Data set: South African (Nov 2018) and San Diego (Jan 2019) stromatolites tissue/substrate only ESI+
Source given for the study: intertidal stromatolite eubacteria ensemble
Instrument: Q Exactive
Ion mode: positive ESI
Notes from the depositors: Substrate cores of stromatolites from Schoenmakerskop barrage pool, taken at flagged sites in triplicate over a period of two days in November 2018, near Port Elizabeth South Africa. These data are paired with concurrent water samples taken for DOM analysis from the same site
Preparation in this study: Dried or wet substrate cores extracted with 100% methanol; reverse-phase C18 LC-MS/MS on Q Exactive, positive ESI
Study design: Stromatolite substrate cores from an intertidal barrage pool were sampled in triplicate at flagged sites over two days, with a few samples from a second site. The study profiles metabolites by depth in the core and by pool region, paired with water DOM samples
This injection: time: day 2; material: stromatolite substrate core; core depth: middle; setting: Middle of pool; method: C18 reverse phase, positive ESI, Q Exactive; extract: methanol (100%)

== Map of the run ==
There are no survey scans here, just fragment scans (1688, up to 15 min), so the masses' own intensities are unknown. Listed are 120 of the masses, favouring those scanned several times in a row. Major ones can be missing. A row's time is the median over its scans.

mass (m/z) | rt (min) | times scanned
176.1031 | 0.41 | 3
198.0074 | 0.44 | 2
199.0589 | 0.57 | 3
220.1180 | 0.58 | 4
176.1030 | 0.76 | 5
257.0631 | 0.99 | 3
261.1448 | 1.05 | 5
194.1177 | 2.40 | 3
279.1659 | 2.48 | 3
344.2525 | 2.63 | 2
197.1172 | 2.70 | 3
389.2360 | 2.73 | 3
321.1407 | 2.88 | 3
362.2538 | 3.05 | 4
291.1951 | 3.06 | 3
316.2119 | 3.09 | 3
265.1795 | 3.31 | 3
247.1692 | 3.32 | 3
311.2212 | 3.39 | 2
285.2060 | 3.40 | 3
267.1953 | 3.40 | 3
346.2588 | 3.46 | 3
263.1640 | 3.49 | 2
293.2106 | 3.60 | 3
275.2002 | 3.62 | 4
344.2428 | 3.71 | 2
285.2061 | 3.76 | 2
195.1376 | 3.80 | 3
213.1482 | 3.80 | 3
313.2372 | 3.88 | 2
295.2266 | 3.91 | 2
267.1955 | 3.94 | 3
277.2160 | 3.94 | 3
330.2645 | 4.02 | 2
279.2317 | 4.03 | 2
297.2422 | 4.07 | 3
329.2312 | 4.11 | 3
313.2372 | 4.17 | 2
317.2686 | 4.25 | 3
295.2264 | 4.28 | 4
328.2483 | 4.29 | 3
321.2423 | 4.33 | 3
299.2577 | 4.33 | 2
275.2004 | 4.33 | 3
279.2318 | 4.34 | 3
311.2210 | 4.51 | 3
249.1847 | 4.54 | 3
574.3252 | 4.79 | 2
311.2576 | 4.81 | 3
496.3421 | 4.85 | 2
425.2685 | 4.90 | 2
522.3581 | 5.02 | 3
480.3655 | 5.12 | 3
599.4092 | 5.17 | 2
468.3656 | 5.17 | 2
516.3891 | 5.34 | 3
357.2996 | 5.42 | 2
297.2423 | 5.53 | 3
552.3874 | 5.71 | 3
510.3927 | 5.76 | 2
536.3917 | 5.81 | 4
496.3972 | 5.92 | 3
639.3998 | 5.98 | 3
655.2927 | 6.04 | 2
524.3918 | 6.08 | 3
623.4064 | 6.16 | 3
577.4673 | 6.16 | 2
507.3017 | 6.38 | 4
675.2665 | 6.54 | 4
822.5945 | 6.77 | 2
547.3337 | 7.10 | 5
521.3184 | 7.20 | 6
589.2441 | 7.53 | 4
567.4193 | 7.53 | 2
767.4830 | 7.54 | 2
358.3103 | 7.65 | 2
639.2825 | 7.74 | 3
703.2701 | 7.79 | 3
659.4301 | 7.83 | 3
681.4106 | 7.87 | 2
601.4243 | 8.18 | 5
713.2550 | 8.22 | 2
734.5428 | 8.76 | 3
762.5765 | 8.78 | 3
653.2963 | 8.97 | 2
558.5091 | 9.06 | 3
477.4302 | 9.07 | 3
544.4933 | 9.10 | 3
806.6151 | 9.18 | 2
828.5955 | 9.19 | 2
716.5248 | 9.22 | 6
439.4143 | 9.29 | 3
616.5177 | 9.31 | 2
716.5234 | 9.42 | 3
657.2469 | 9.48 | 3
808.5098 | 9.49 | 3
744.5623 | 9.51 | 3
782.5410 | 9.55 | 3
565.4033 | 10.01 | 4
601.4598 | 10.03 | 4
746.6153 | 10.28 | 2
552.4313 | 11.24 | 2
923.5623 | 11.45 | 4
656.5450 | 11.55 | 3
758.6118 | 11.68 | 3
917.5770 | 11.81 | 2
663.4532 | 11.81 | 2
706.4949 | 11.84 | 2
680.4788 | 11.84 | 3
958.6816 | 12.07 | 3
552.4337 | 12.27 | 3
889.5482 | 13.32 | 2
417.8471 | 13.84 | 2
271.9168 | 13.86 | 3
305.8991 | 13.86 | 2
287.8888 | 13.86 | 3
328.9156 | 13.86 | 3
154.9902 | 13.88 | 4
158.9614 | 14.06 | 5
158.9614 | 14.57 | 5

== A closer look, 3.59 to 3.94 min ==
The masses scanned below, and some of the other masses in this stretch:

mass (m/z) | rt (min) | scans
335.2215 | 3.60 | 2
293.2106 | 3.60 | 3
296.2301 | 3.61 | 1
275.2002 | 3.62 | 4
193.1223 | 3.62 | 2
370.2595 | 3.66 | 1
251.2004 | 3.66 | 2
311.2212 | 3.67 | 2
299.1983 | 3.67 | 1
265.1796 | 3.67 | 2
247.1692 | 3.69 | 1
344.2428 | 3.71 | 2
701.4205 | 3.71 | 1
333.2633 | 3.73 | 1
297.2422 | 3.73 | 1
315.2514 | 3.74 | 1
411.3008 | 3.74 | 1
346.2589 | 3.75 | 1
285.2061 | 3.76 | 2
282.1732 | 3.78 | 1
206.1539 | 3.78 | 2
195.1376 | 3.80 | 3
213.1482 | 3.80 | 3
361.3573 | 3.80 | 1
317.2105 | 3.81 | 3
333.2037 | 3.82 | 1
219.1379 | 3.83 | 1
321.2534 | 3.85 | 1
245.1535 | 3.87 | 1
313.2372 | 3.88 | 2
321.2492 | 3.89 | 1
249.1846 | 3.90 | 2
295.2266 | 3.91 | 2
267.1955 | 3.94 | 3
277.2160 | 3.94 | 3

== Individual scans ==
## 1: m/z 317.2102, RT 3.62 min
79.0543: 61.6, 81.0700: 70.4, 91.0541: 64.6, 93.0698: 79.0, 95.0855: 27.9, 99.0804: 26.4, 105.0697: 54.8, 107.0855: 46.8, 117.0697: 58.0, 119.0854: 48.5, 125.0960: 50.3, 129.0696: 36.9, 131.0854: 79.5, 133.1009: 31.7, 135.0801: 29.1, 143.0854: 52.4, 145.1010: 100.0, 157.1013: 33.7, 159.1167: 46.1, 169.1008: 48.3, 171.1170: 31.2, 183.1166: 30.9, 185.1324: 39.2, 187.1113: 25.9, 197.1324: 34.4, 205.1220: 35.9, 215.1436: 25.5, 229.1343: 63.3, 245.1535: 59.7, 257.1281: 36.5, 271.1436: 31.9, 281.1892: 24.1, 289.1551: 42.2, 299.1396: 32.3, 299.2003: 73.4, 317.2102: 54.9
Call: Ion formula C18H30NaO3+; adduct and structure open. This ion alone may not settle the call. Confidence 0.91.
Peaks: m/z 79.0543 C6H7+ | m/z 81.0700 C6H9+ | m/z 91.0541 C7H7+ | m/z 93.0698 C7H9+ | m/z 95.0855 C7H11+ | m/z 99.0804 C6H11O+ | m/z 105.0697 C8H9+ | m/z 107.0855 C8H11+ | m/z 117.0697 C9H9+ | m/z 119.0854 C9H11+ loss of C9H19NaO3 | m/z 125.0960 C8H13O+ loss of C10H17NaO2 | m/z 129.0696 C10H9+ | m/z 131.0854 C10H11+ | m/z 133.1009 C10H13+ loss of C8H17NaO3 | m/z 135.0801 C9H11O+ loss of C9H19NaO2 | m/z 143.0854 C11H11+ | m/z 145.1010 C11H13+ | m/z 157.1013 C12H13+ | m/z 159.1167 C12H15+ | m/z 169.1008 C13H13+ | m/z 171.1170 C13H15+ | m/z 197.1324 C15H17+ | m/z 205.1220 C13H17O2+ | m/z 215.1436 C15H19O+ | m/z 317.2102 precursor

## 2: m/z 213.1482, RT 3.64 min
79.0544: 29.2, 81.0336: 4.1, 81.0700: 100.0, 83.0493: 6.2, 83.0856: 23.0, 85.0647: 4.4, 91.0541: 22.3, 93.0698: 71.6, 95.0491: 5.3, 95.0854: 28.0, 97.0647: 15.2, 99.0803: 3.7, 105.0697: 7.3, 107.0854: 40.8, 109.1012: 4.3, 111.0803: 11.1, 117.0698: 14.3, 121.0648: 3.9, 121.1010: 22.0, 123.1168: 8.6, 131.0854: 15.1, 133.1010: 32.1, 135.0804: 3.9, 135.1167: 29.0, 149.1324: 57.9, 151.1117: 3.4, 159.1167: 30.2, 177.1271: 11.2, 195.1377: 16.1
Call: Ion formula C12H21O3+; adduct and structure open. Confidence 1.00.
Peaks: m/z 79.0544 C6H7+ loss of C6H14O3 | m/z 81.0336 C5H5O+ loss of C7H16O2 | m/z 81.0700 C6H9+ loss of C6H12O3 | m/z 83.0493 C5H7O+ loss of C7H14O2 | m/z 83.0856 C6H11+ loss of C6H10O3 | m/z 85.0647 C5H9O+ loss of C7H12O2 | m/z 91.0541 C7H7+ | m/z 93.0698 C7H9+ loss of C5H12O3 | m/z 95.0491 C6H7O+ loss of C6H14O2 | m/z 95.0854 C7H11+ loss of C5H10O3 | m/z 97.0647 C6H9O+ loss of C6H12O2 | m/z 105.0697 C8H9+ | m/z 107.0854 C8H11+ loss of C4H10O3 | m/z 109.1012 C8H13+ loss of C4H8O3 | m/z 111.0803 C7H11O+ loss of C5H10O2 | m/z 117.0698 C9H9+ | m/z 123.1168 C9H15+ loss of C3H6O3 | m/z 131.0854 C10H11+ | m/z 133.1010 C10H13+ | m/z 135.1167 C10H15+ loss of C2H6O3 | m/z 149.1324 C11H17+ loss of CH2O2 + H2O | m/z 159.1167 C12H15+ loss of 3 H2O | m/z 177.1271 C12H17O+ loss of 2 H2O | m/z 195.1377 C12H19O2+ loss of H2O

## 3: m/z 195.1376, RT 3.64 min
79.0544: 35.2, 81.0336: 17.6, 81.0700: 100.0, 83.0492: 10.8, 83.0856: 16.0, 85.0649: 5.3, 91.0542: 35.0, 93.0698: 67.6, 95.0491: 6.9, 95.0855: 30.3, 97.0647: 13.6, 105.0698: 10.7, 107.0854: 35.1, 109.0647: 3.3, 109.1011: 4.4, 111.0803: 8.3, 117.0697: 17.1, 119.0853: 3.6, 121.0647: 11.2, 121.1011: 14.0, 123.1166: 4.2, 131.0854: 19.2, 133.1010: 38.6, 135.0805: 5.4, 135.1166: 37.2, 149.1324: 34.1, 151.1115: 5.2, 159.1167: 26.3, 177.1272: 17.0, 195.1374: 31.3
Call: Ion formula C12H19O2+; adduct and structure open. Confidence 1.00.
Peaks: m/z 79.0544 C6H7+ loss of C6H12O2 | m/z 81.0336 C5H5O+ loss of C7H14O | m/z 81.0700 C6H9+ loss of C6H10O2 | m/z 83.0492 C5H7O+ loss of C7H12O | m/z 83.0856 C6H11+ loss of C6H8O2 | m/z 85.0649 C5H9O+ loss of C7H10O | m/z 91.0542 C7H7+ loss of C5H12O2 | m/z 93.0698 C7H9+ loss of C5H10O2 | m/z 95.0491 C6H7O+ loss of C6H12O | m/z 95.0855 C7H11+ loss of C5H8O2 | m/z 97.0647 C6H9O+ loss of C6H10O | m/z 105.0698 C8H9+ loss of C4H10O2 | m/z 107.0854 C8H11+ loss of C4H8O2 | m/z 109.1011 C8H13+ loss of C4H6O2 | m/z 111.0803 C7H11O+ loss of C5H8O | m/z 117.0697 C9H9+ | m/z 121.0647 C8H9O+ loss of C4H10O | m/z 123.1166 C9H15+ loss of C3H4O2 | m/z 131.0854 C10H11+ | m/z 133.1010 C10H13+ loss of C2H6O2 | m/z 135.0805 C9H11O+ loss of C3H8O | m/z 135.1166 C10H15+ loss of C2H4O2 | m/z 149.1324 C11H17+ loss of CH2O2 | m/z 151.1115 C10H15O+ loss of C2H4O | m/z 159.1167 C12H15+ loss of 2 H2O | m/z 177.1272 C12H17O+ loss of H2O | m/z 195.1374 precursor

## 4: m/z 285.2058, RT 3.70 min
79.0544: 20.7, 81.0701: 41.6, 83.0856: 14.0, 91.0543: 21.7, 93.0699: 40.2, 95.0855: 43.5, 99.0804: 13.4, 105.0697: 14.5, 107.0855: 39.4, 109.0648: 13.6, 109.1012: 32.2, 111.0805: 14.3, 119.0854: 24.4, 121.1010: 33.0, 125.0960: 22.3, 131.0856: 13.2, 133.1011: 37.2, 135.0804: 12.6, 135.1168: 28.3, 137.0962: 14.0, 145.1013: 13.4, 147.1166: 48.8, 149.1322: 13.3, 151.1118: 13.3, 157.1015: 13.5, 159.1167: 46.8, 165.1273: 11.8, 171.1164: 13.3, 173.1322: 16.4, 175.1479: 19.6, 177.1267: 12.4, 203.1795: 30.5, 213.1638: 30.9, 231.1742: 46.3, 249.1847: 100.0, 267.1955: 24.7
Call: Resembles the [M+H-H2O]+ spectrum of FA 18:2;O3 (m/z 311.2217); the precursor differs by -C2H2. That gives C16H29O4+. The formula is firmer than the structure.
Peaks: m/z 79.0544 C6H7+ | m/z 81.0701 C6H9+ | m/z 83.0856 C6H11+ | m/z 91.0543 C7H7+ | m/z 93.0699 C7H9+ loss of C9H20O4 | m/z 95.0855 C7H11+ loss of C9H18O4 | m/z 99.0804 C6H11O+ loss of C10H18O3 | m/z 105.0697 C8H9+ | m/z 107.0855 C8H11+ loss of C8H18O4 | m/z 109.0648 C7H9O+ loss of C9H20O3 | m/z 109.1012 C8H13+ loss of C8H16O4 | m/z 111.0805 C7H11O+ loss of C9H18O3 | m/z 119.0854 C9H11+ | m/z 125.0960 C8H13O+ loss of C8H16O3 | m/z 131.0856 C10H11+ | m/z 133.1011 C10H13+ | m/z 135.0804 C9H11O+ | m/z 135.1168 C10H15+ loss of C6H14O4 | m/z 137.0962 C9H13O+ loss of C7H16O3 | m/z 145.1013 C11H13+ | m/z 147.1166 C11H15+ | m/z 149.1322 C11H17+ loss of C5H12O4 | m/z 151.1118 C10H15O+ loss of C6H14O3 | m/z 165.1273 C11H17O+ loss of C5H12O3 | m/z 171.1164 C13H15+ | m/z 173.1322 C13H17+ | m/z 203.1795 C15H23+ | m/z 213.1638 C16H21+ | m/z 231.1742 C16H23O+ loss of 3 H2O | m/z 249.1847 C16H25O2+ loss of 2 H2O | m/z 267.1955 C16H27O3+ loss of H2O

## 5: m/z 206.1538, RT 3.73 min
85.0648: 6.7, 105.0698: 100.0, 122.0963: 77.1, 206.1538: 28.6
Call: Ion formula C13H20NO+; adduct and structure open. Confidence 1.00. Class: Fatty Acyls.
Peaks: m/z 85.0648 C5H9O+ loss of C8H11N | m/z 105.0698 C8H9+ loss of C5H11NO | m/z 122.0963 C8H12N+ loss of C5H8O | m/z 206.1538 precursor

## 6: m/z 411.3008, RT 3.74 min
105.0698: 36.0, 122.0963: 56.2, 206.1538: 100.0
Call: C26H39N2O2+; most likely C13H19NO as [2M+H]+. No structure assigned. Confidence 0.87. Class: Fatty Acyls. This ion alone may not settle the call.
Peaks: m/z 105.0698 C8H9+ | m/z 122.0963 C8H12N+ | m/z 206.1538 C13H20NO+

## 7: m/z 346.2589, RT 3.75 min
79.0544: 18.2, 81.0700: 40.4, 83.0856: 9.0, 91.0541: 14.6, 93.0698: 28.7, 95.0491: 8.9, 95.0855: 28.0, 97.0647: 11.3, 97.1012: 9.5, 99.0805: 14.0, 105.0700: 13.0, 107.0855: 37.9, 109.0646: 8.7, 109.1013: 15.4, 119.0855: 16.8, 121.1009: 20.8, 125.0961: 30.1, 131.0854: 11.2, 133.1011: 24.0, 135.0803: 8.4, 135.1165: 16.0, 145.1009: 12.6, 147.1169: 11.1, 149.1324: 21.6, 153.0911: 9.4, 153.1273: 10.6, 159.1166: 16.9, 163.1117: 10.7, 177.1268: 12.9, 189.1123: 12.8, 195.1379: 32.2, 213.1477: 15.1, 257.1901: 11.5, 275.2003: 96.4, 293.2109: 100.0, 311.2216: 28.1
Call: A weak lead: FA 18:2;O3, C18H32O5, [M+NH4]+. Confidence 0.67.
Peaks: m/z 79.0544 C6H7+ | m/z 81.0700 C6H9+ | m/z 83.0856 C6H11+ | m/z 91.0541 C7H7+ | m/z 93.0698 C7H9+ | m/z 95.0491 C6H7O+ | m/z 95.0855 C7H11+ | m/z 97.0647 C6H9O+ | m/z 97.1012 C7H13+ | m/z 99.0805 C6H11O+ | m/z 105.0700 C8H9+ | m/z 107.0855 C8H11+ | m/z 109.0646 C7H9O+ | m/z 109.1013 C8H13+ | m/z 119.0855 C9H11+ | m/z 125.0961 C8H13O+ | m/z 131.0854 C10H11+ | m/z 133.1011 C10H13+ | m/z 135.0803 C9H11O+ | m/z 135.1165 C10H15+ | m/z 145.1009 C11H13+ | m/z 147.1169 C11H15+ | m/z 149.1324 C11H17+ | m/z 153.0911 C9H13O2+ | m/z 153.1273 C10H17O+ loss of C8H19NO4 | m/z 159.1166 C12H15+ | m/z 163.1117 C11H15O+ | m/z 177.1268 C12H17O+ | m/z 189.1123 C9H17O4+ loss of C9H19NO | m/z 213.1477 C12H21O3+ loss of C6H15NO2 | m/z 257.1901 C18H25O+ | m/z 275.2003 C18H27O2+ | m/z 293.2109 C18H29O3+ loss of 2 H2O + NH3 | m/z 311.2216 C18H31O4+ loss of H2O + NH3

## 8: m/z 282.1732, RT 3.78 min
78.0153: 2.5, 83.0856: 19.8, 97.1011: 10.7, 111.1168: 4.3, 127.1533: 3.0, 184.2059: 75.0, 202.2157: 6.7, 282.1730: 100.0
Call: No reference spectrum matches. Formula candidates: C12H28NO4S+ 0.81. If C12H28NO4S+: fragments: 202.2157 C12H28NO+, 184.2059 C12H26N+, 111.1168 C8H15+, 97.1011 C7H13+, 83.0856 C6H11+.

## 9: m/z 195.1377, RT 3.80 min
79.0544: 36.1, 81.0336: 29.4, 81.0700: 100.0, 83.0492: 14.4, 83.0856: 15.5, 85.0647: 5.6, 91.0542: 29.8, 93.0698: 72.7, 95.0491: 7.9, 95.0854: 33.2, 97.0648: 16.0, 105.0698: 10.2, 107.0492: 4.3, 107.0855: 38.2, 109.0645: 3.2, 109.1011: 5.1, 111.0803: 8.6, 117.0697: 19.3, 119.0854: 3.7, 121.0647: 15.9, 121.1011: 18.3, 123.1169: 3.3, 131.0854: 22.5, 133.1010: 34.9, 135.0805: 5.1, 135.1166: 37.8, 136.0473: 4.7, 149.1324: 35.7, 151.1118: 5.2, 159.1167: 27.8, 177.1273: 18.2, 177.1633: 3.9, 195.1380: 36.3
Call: Ion formula C12H19O2+; adduct and structure open. Confidence 1.00.
Peaks: m/z 79.0544 C6H7+ loss of C6H12O2 | m/z 81.0336 C5H5O+ loss of C7H14O | m/z 81.0700 C6H9+ loss of C6H10O2 | m/z 83.0492 C5H7O+ loss of C7H12O | m/z 83.0856 C6H11+ loss of C6H8O2 | m/z 85.0647 C5H9O+ loss of C7H10O | m/z 91.0542 C7H7+ loss of C5H12O2 | m/z 93.0698 C7H9+ loss of C5H10O2 | m/z 95.0491 C6H7O+ loss of C6H12O | m/z 95.0854 C7H11+ loss of C5H8O2 | m/z 97.0648 C6H9O+ loss of C6H10O | m/z 105.0698 C8H9+ loss of C4H10O2 | m/z 107.0492 C7H7O+ loss of C5H12O | m/z 107.0855 C8H11+ loss of C4H8O2 | m/z 109.1011 C8H13+ loss of C4H6O2 | m/z 111.0803 C7H11O+ loss of C5H8O | m/z 117.0697 C9H9+ | m/z 121.0647 C8H9O+ loss of C4H10O | m/z 131.0854 C10H11+ | m/z 133.1010 C10H13+ loss of C2H6O2 | m/z 135.0805 C9H11O+ loss of C3H8O | m/z 135.1166 C10H15+ loss of C2H4O2 | m/z 149.1324 C11H17+ loss of CH2O2 | m/z 151.1118 C10H15O+ loss of C2H4O | m/z 159.1167 C12H15+ loss of 2 H2O | m/z 177.1273 C12H17O+ loss of H2O | m/z 195.1380 precursor

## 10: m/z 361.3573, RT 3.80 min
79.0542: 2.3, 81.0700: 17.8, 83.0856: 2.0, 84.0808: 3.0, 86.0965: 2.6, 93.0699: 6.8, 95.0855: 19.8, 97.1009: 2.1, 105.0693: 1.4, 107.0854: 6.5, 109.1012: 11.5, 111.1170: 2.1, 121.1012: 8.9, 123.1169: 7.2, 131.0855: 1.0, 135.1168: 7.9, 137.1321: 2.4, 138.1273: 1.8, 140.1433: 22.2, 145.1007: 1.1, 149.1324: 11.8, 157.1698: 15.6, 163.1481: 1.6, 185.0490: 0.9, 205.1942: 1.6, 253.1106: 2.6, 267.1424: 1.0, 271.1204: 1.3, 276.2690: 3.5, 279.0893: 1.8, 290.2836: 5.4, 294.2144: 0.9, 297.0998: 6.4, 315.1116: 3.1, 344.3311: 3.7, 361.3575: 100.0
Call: C24H45N2+; most likely C24H44N2 as [M+H]+. No structure assigned. Confidence 0.94.
Peaks: m/z 79.0542 C6H7+ | m/z 81.0700 C6H9+ | m/z 83.0856 C6H11+ | m/z 84.0808 C5H10N+ | m/z 86.0965 C5H12N+ | m/z 93.0699 C7H9+ | m/z 95.0855 C7H11+ | m/z 97.1009 C7H13+ | m/z 105.0693 C8H9+ | m/z 107.0854 C8H11+ | m/z 109.1012 C8H13+ | m/z 111.1170 C8H15+ | m/z 123.1169 C9H15+ | m/z 131.0855 C10H11+ | m/z 135.1168 C10H15+ | m/z 137.1321 C10H17+ | m/z 138.1273 C9H16N+ | m/z 140.1433 C9H18N+ | m/z 145.1007 C11H13+ | m/z 149.1324 C11H17+ | m/z 157.1698 C9H21N2+ | m/z 163.1481 C12H19+ loss of C12H26N2 | m/z 205.1942 C15H25+ loss of C9H20N2 | m/z 276.2690 C19H34N+ loss of C5H11N | m/z 290.2836 C20H36N+ loss of C4H9N | m/z 344.3311 C24H42N+ loss of NH3 | m/z 361.3575 precursor
Possible structures for C24H44N2 [M+H]+ (probability): CC(C)=CCCC(C)=CCCC(C)=CCN(CC=C(C)C)CCCCN (in silico) 0.21 | something else 0.79

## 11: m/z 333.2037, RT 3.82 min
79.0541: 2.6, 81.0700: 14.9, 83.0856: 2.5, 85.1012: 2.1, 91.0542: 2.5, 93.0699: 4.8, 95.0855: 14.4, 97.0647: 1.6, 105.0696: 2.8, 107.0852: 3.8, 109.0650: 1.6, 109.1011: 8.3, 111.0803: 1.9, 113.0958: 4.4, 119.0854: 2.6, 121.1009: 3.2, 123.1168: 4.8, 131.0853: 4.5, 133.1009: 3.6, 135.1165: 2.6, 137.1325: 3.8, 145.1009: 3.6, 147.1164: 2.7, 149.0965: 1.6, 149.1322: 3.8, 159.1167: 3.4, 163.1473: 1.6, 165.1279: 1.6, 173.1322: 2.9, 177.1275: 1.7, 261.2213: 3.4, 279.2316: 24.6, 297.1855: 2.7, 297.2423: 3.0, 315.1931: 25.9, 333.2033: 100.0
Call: Ion formula C18H30NaO4+; adduct and structure open. This ion alone may not settle the call. Confidence 0.98.
Peaks: m/z 79.0541 C6H7+ | m/z 81.0700 C6H9+ | m/z 83.0856 C6H11+ | m/z 85.1012 C6H13+ | m/z 91.0542 C7H7+ | m/z 93.0699 C7H9+ | m/z 95.0855 C7H11+ | m/z 97.0647 C6H9O+ | m/z 105.0696 C8H9+ | m/z 107.0852 C8H11+ | m/z 109.0650 C7H9O+ | m/z 109.1011 C8H13+ | m/z 111.0803 C7H11O+ | m/z 113.0958 C7H13O+ | m/z 119.0854 C9H11+ | m/z 123.1168 C9H15+ | m/z 131.0853 C10H11+ | m/z 133.1009 C10H13+ | m/z 135.1165 C10H15+ loss of C8H15NaO4 | m/z 137.1325 C10H17+ loss of C8H13NaO4 | m/z 145.1009 C11H13+ | m/z 147.1164 C11H15+ loss of C7H15NaO4 | m/z 149.0965 C10H13O+ loss of C8H17NaO3 | m/z 149.1322 C11H17+ loss of C7H13NaO4 | m/z 159.1167 C12H15+ | m/z 163.1473 C12H19+ loss of C6H11NaO4 | m/z 165.1279 C11H17O+ loss of C7H13NaO3 | m/z 173.1322 C13H17+ | m/z 177.1275 C12H17O+ loss of C6H13NaO3 | m/z 315.1931 C18H28NaO3+ loss of H2O | m/z 333.2033 precursor

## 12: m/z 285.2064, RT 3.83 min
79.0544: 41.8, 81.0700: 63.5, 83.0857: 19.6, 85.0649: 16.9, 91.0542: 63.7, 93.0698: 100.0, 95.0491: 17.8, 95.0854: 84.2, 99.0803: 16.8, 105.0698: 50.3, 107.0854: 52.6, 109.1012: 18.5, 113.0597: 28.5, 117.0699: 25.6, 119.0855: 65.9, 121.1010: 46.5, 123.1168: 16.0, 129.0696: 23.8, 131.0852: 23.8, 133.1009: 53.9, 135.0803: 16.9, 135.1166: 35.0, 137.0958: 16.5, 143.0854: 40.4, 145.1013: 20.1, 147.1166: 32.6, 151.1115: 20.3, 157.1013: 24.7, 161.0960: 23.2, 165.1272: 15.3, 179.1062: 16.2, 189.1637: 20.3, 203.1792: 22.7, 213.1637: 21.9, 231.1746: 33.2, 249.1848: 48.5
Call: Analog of PGE1 alcohol (CCCCCC(O)C=CC1C(O)CC(=O)C1CCCCCCCO); mass difference -56.0626, -C4H8. Ion C16H29O4+, neutral C16H28O4. The formula is firmer than the structure.
Peaks: m/z 79.0544 C6H7+ | m/z 81.0700 C6H9+ | m/z 83.0857 C6H11+ | m/z 85.0649 C5H9O+ | m/z 91.0542 C7H7+ | m/z 93.0698 C7H9+ loss of C9H20O4 | m/z 95.0854 C7H11+ loss of C9H18O4 | m/z 105.0698 C8H9+ | m/z 107.0854 C8H11+ loss of C8H18O4 | m/z 109.1012 C8H13+ loss of C8H16O4 | m/z 117.0699 C9H9+ | m/z 119.0855 C9H11+ | m/z 131.0852 C10H11+ | m/z 133.1009 C10H13+ | m/z 135.0803 C9H11O+ | m/z 135.1166 C10H15+ loss of C6H14O4 | m/z 137.0958 C9H13O+ loss of C7H16O3 | m/z 143.0854 C11H11+ | m/z 189.1637 C14H21+ | m/z 213.1637 C16H21+ | m/z 231.1746 C16H23O+ loss of 3 H2O | m/z 249.1848 C16H25O2+ loss of 2 H2O

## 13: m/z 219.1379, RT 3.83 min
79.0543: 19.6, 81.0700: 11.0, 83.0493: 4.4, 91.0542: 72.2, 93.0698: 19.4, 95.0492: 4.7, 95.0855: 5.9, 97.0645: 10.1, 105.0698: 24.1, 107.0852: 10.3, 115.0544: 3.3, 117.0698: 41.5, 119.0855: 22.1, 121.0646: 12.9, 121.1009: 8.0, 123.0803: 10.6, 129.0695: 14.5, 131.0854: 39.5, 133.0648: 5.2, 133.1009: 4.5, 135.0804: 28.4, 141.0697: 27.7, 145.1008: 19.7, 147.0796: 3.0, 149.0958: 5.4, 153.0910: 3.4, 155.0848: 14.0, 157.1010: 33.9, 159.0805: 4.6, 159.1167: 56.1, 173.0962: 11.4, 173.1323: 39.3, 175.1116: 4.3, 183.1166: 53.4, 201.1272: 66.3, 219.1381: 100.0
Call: Ion formula C14H19O2+; adduct and structure open. Confidence 1.00.
Peaks: m/z 79.0543 C6H7+ loss of C8H12O2 | m/z 81.0700 C6H9+ loss of C8H10O2 | m/z 83.0493 C5H7O+ loss of C9H12O | m/z 91.0542 C7H7+ loss of C7H12O2 | m/z 93.0698 C7H9+ loss of C7H10O2 | m/z 95.0492 C6H7O+ loss of C8H12O | m/z 95.0855 C7H11+ loss of C7H8O2 | m/z 97.0645 C6H9O+ loss of C8H10O | m/z 105.0698 C8H9+ loss of C6H10O2 | m/z 107.0852 C8H11+ loss of C6H8O2 | m/z 115.0544 C9H7+ loss of C5H12O2 | m/z 117.0698 C9H9+ loss of C5H10O2 | m/z 119.0855 C9H11+ loss of C5H8O2 | m/z 121.0646 C8H9O+ loss of C6H10O | m/z 123.0803 C8H11O+ loss of C6H8O | m/z 129.0695 C10H9+ loss of C4H10O2 | m/z 131.0854 C10H11+ loss of C4H8O2 | m/z 133.0648 C9H9O+ loss of C5H10O | m/z 133.1009 C10H13+ loss of C4H6O2 | m/z 135.0804 C9H11O+ loss of C5H8O | m/z 141.0697 C11H9+ | m/z 145.1008 C11H13+ loss of C3H6O2 | m/z 147.0796 C10H11O+ loss of C4H8O | m/z 149.0958 C10H13O+ loss of C4H6O | m/z 153.0910 C9H13O2+ loss of C5H6 | m/z 155.0848 C12H11+ | m/z 157.1010 C12H13+ loss of C2H6O2 | m/z 159.0805 C11H11O+ loss of C3H8O | m/z 159.1167 C12H15+ loss of C2H4O2 | m/z 173.0962 C12H13O+ loss of C2H6O | m/z 173.1323 C13H17+ loss of CH2O2 | m/z 175.1116 C12H15O+ loss of C2H4O | m/z 183.1166 C14H15+ loss of 2 H2O | m/z 201.1272 C14H17O+ loss of H2O | m/z 219.1381 precursor

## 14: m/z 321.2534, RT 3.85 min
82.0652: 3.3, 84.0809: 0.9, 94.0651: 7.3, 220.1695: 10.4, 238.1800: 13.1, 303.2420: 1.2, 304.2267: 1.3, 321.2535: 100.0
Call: Best ion formula, uncertain: C19H33N2O2+. Confidence 0.82.
Peaks: m/z 82.0652 C5H8N+ | m/z 84.0809 C5H10N+ | m/z 94.0651 C6H8N+ | m/z 220.1695 C14H22NO+ loss of C5H11NO | m/z 238.1800 C14H24NO2+ loss of C5H9N | m/z 303.2420 C19H31N2O+ loss of H2O | m/z 304.2267 C19H30NO2+ loss of NH3 | m/z 321.2535 precursor

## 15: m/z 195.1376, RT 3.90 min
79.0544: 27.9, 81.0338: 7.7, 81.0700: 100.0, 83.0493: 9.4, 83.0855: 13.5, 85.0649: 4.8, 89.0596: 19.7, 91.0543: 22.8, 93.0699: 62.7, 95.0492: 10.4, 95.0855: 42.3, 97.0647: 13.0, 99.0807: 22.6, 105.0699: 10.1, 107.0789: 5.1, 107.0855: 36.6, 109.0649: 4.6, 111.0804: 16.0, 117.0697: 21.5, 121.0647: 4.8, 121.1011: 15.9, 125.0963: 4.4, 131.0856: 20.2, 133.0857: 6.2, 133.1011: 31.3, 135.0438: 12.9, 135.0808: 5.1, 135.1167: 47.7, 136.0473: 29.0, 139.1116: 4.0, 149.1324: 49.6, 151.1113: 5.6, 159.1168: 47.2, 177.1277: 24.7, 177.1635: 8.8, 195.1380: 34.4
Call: Ion formula C12H19O2+; adduct and structure open. Confidence 1.00.
Peaks: m/z 79.0544 C6H7+ loss of C6H12O2 | m/z 81.0338 C5H5O+ loss of C7H14O | m/z 81.0700 C6H9+ loss of C6H10O2 | m/z 83.0493 C5H7O+ loss of C7H12O | m/z 83.0855 C6H11+ loss of C6H8O2 | m/z 85.0649 C5H9O+ loss of C7H10O | m/z 91.0543 C7H7+ loss of C5H12O2 | m/z 93.0699 C7H9+ loss of C5H10O2 | m/z 95.0492 C6H7O+ loss of C6H12O | m/z 95.0855 C7H11+ loss of C5H8O2 | m/z 97.0647 C6H9O+ loss of C6H10O | m/z 99.0807 C6H11O+ loss of C6H8O | m/z 105.0699 C8H9+ loss of C4H10O2 | m/z 107.0855 C8H11+ loss of C4H8O2 | m/z 109.0649 C7H9O+ loss of C5H10O | m/z 111.0804 C7H11O+ loss of C5H8O | m/z 117.0697 C9H9+ | m/z 121.0647 C8H9O+ loss of C4H10O | m/z 125.0963 C8H13O+ loss of C4H6O | m/z 131.0856 C10H11+ | m/z 133.1011 C10H13+ loss of C2H6O2 | m/z 135.0808 C9H11O+ loss of C3H8O | m/z 135.1167 C10H15+ loss of C2H4O2 | m/z 149.1324 C11H17+ loss of CH2O2 | m/z 151.1113 C10H15O+ loss of C2H4O | m/z 159.1168 C12H15+ loss of 2 H2O | m/z 177.1277 C12H17O+ loss of H2O | m/z 195.1380 precursor

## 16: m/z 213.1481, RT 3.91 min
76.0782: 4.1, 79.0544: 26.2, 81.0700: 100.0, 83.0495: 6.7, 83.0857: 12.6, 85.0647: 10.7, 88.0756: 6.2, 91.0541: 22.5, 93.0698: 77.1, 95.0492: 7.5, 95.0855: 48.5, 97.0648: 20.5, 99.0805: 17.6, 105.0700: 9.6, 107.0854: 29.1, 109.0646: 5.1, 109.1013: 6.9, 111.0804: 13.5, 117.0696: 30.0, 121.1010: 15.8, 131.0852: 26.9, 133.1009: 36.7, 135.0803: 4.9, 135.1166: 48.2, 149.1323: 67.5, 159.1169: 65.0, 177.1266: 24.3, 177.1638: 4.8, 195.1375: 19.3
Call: Ion formula C12H21O3+; adduct and structure open. Confidence 1.00.
Peaks: m/z 79.0544 C6H7+ loss of C6H14O3 | m/z 81.0700 C6H9+ loss of C6H12O3 | m/z 83.0495 C5H7O+ loss of C7H14O2 | m/z 83.0857 C6H11+ loss of C6H10O3 | m/z 85.0647 C5H9O+ loss of C7H12O2 | m/z 91.0541 C7H7+ | m/z 93.0698 C7H9+ loss of C5H12O3 | m/z 95.0492 C6H7O+ loss of C6H14O2 | m/z 95.0855 C7H11+ loss of C5H10O3 | m/z 97.0648 C6H9O+ loss of C6H12O2 | m/z 99.0805 C6H11O+ loss of C6H10O2 | m/z 105.0700 C8H9+ | m/z 107.0854 C8H11+ loss of C4H10O3 | m/z 109.0646 C7H9O+ loss of C5H12O2 | m/z 109.1013 C8H13+ loss of C4H8O3 | m/z 111.0804 C7H11O+ loss of C5H10O2 | m/z 117.0696 C9H9+ | m/z 131.0852 C10H11+ | m/z 133.1009 C10H13+ | m/z 135.0803 C9H11O+ | m/z 135.1166 C10H15+ loss of C2H6O3 | m/z 149.1323 C11H17+ loss of CH2O2 + H2O | m/z 159.1169 C12H15+ loss of 3 H2O | m/z 177.1266 C12H17O+ loss of 2 H2O | m/z 195.1375 C12H19O2+ loss of H2O

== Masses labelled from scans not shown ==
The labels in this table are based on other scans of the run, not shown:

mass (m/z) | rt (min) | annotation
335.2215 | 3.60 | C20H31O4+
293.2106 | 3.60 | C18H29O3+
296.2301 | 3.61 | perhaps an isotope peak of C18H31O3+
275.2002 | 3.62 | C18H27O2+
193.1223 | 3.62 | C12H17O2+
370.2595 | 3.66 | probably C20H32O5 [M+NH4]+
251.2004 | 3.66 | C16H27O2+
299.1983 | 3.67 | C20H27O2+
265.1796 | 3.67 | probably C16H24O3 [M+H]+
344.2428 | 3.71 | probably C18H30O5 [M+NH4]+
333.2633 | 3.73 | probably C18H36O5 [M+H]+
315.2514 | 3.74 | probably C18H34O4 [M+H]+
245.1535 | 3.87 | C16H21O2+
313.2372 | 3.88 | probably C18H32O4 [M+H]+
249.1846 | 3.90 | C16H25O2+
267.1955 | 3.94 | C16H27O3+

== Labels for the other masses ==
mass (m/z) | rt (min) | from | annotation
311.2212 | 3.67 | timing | probably [M+H-H2O]+ of the molecule that gives 346.2589 (tentatively FA 18:2;O3)
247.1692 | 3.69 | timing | probably [M+H-H2O]+ of the molecule that gives 265.1796 (C16H24O3)
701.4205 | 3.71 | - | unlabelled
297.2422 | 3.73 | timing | probably [M+H-2H2O]+ of the molecule that gives 333.2633 (C18H36O5)
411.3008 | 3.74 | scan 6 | probably C13H19NO [2M+H]+
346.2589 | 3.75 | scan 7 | tentatively FA 18:2;O3, C18H32O5 [M+NH4]+
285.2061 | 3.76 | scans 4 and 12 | C16H29O4+
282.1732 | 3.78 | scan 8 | unlabelled
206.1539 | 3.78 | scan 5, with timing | probably [M+H]+ of the molecule that gives 411.3008 (C13H19NO)
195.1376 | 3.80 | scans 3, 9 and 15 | C12H19O2+
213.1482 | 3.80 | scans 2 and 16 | C12H21O3+
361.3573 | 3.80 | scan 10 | probably C24H44N2 [M+H]+
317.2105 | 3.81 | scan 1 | probably C18H30NaO3+
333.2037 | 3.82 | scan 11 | probably C18H30NaO4+
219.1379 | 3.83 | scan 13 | C14H19O2+
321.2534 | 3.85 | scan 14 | tentatively C19H33N2O2+
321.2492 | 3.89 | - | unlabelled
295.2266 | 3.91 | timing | probably [M+H-H2O]+ of the molecule that gives 313.2372 (C18H32O4)
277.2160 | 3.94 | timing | probably [M+H-2H2O]+ of the molecule that gives 313.2372 (C18H32O4)

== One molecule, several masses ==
- At 3.67 min, 2 masses probably come from one molecule, C16H24O3: 265.1796 [M+H]+ and 247.1692 [M+H-H2O]+.
- At 3.73 min, 2 masses probably come from one molecule, C18H36O5: 333.2633 [M+H]+ and 297.2422 [M+H-2H2O]+.
- At 3.74 min, 2 masses probably come from one molecule, C13H19NO: 411.3008 [2M+H]+ and 206.1539 [M+H]+.
- At 3.75 min, 2 masses probably come from one molecule, tentatively FA 18:2;O3 (C18H32O5): 346.2589 [M+NH4]+ and 311.2212 [M+H-H2O]+.
- At 3.88 min, 3 masses probably come from one molecule, C18H32O4: 313.2372 [M+H]+, 295.2266 [M+H-H2O]+ and 277.2160 [M+H-2H2O]+.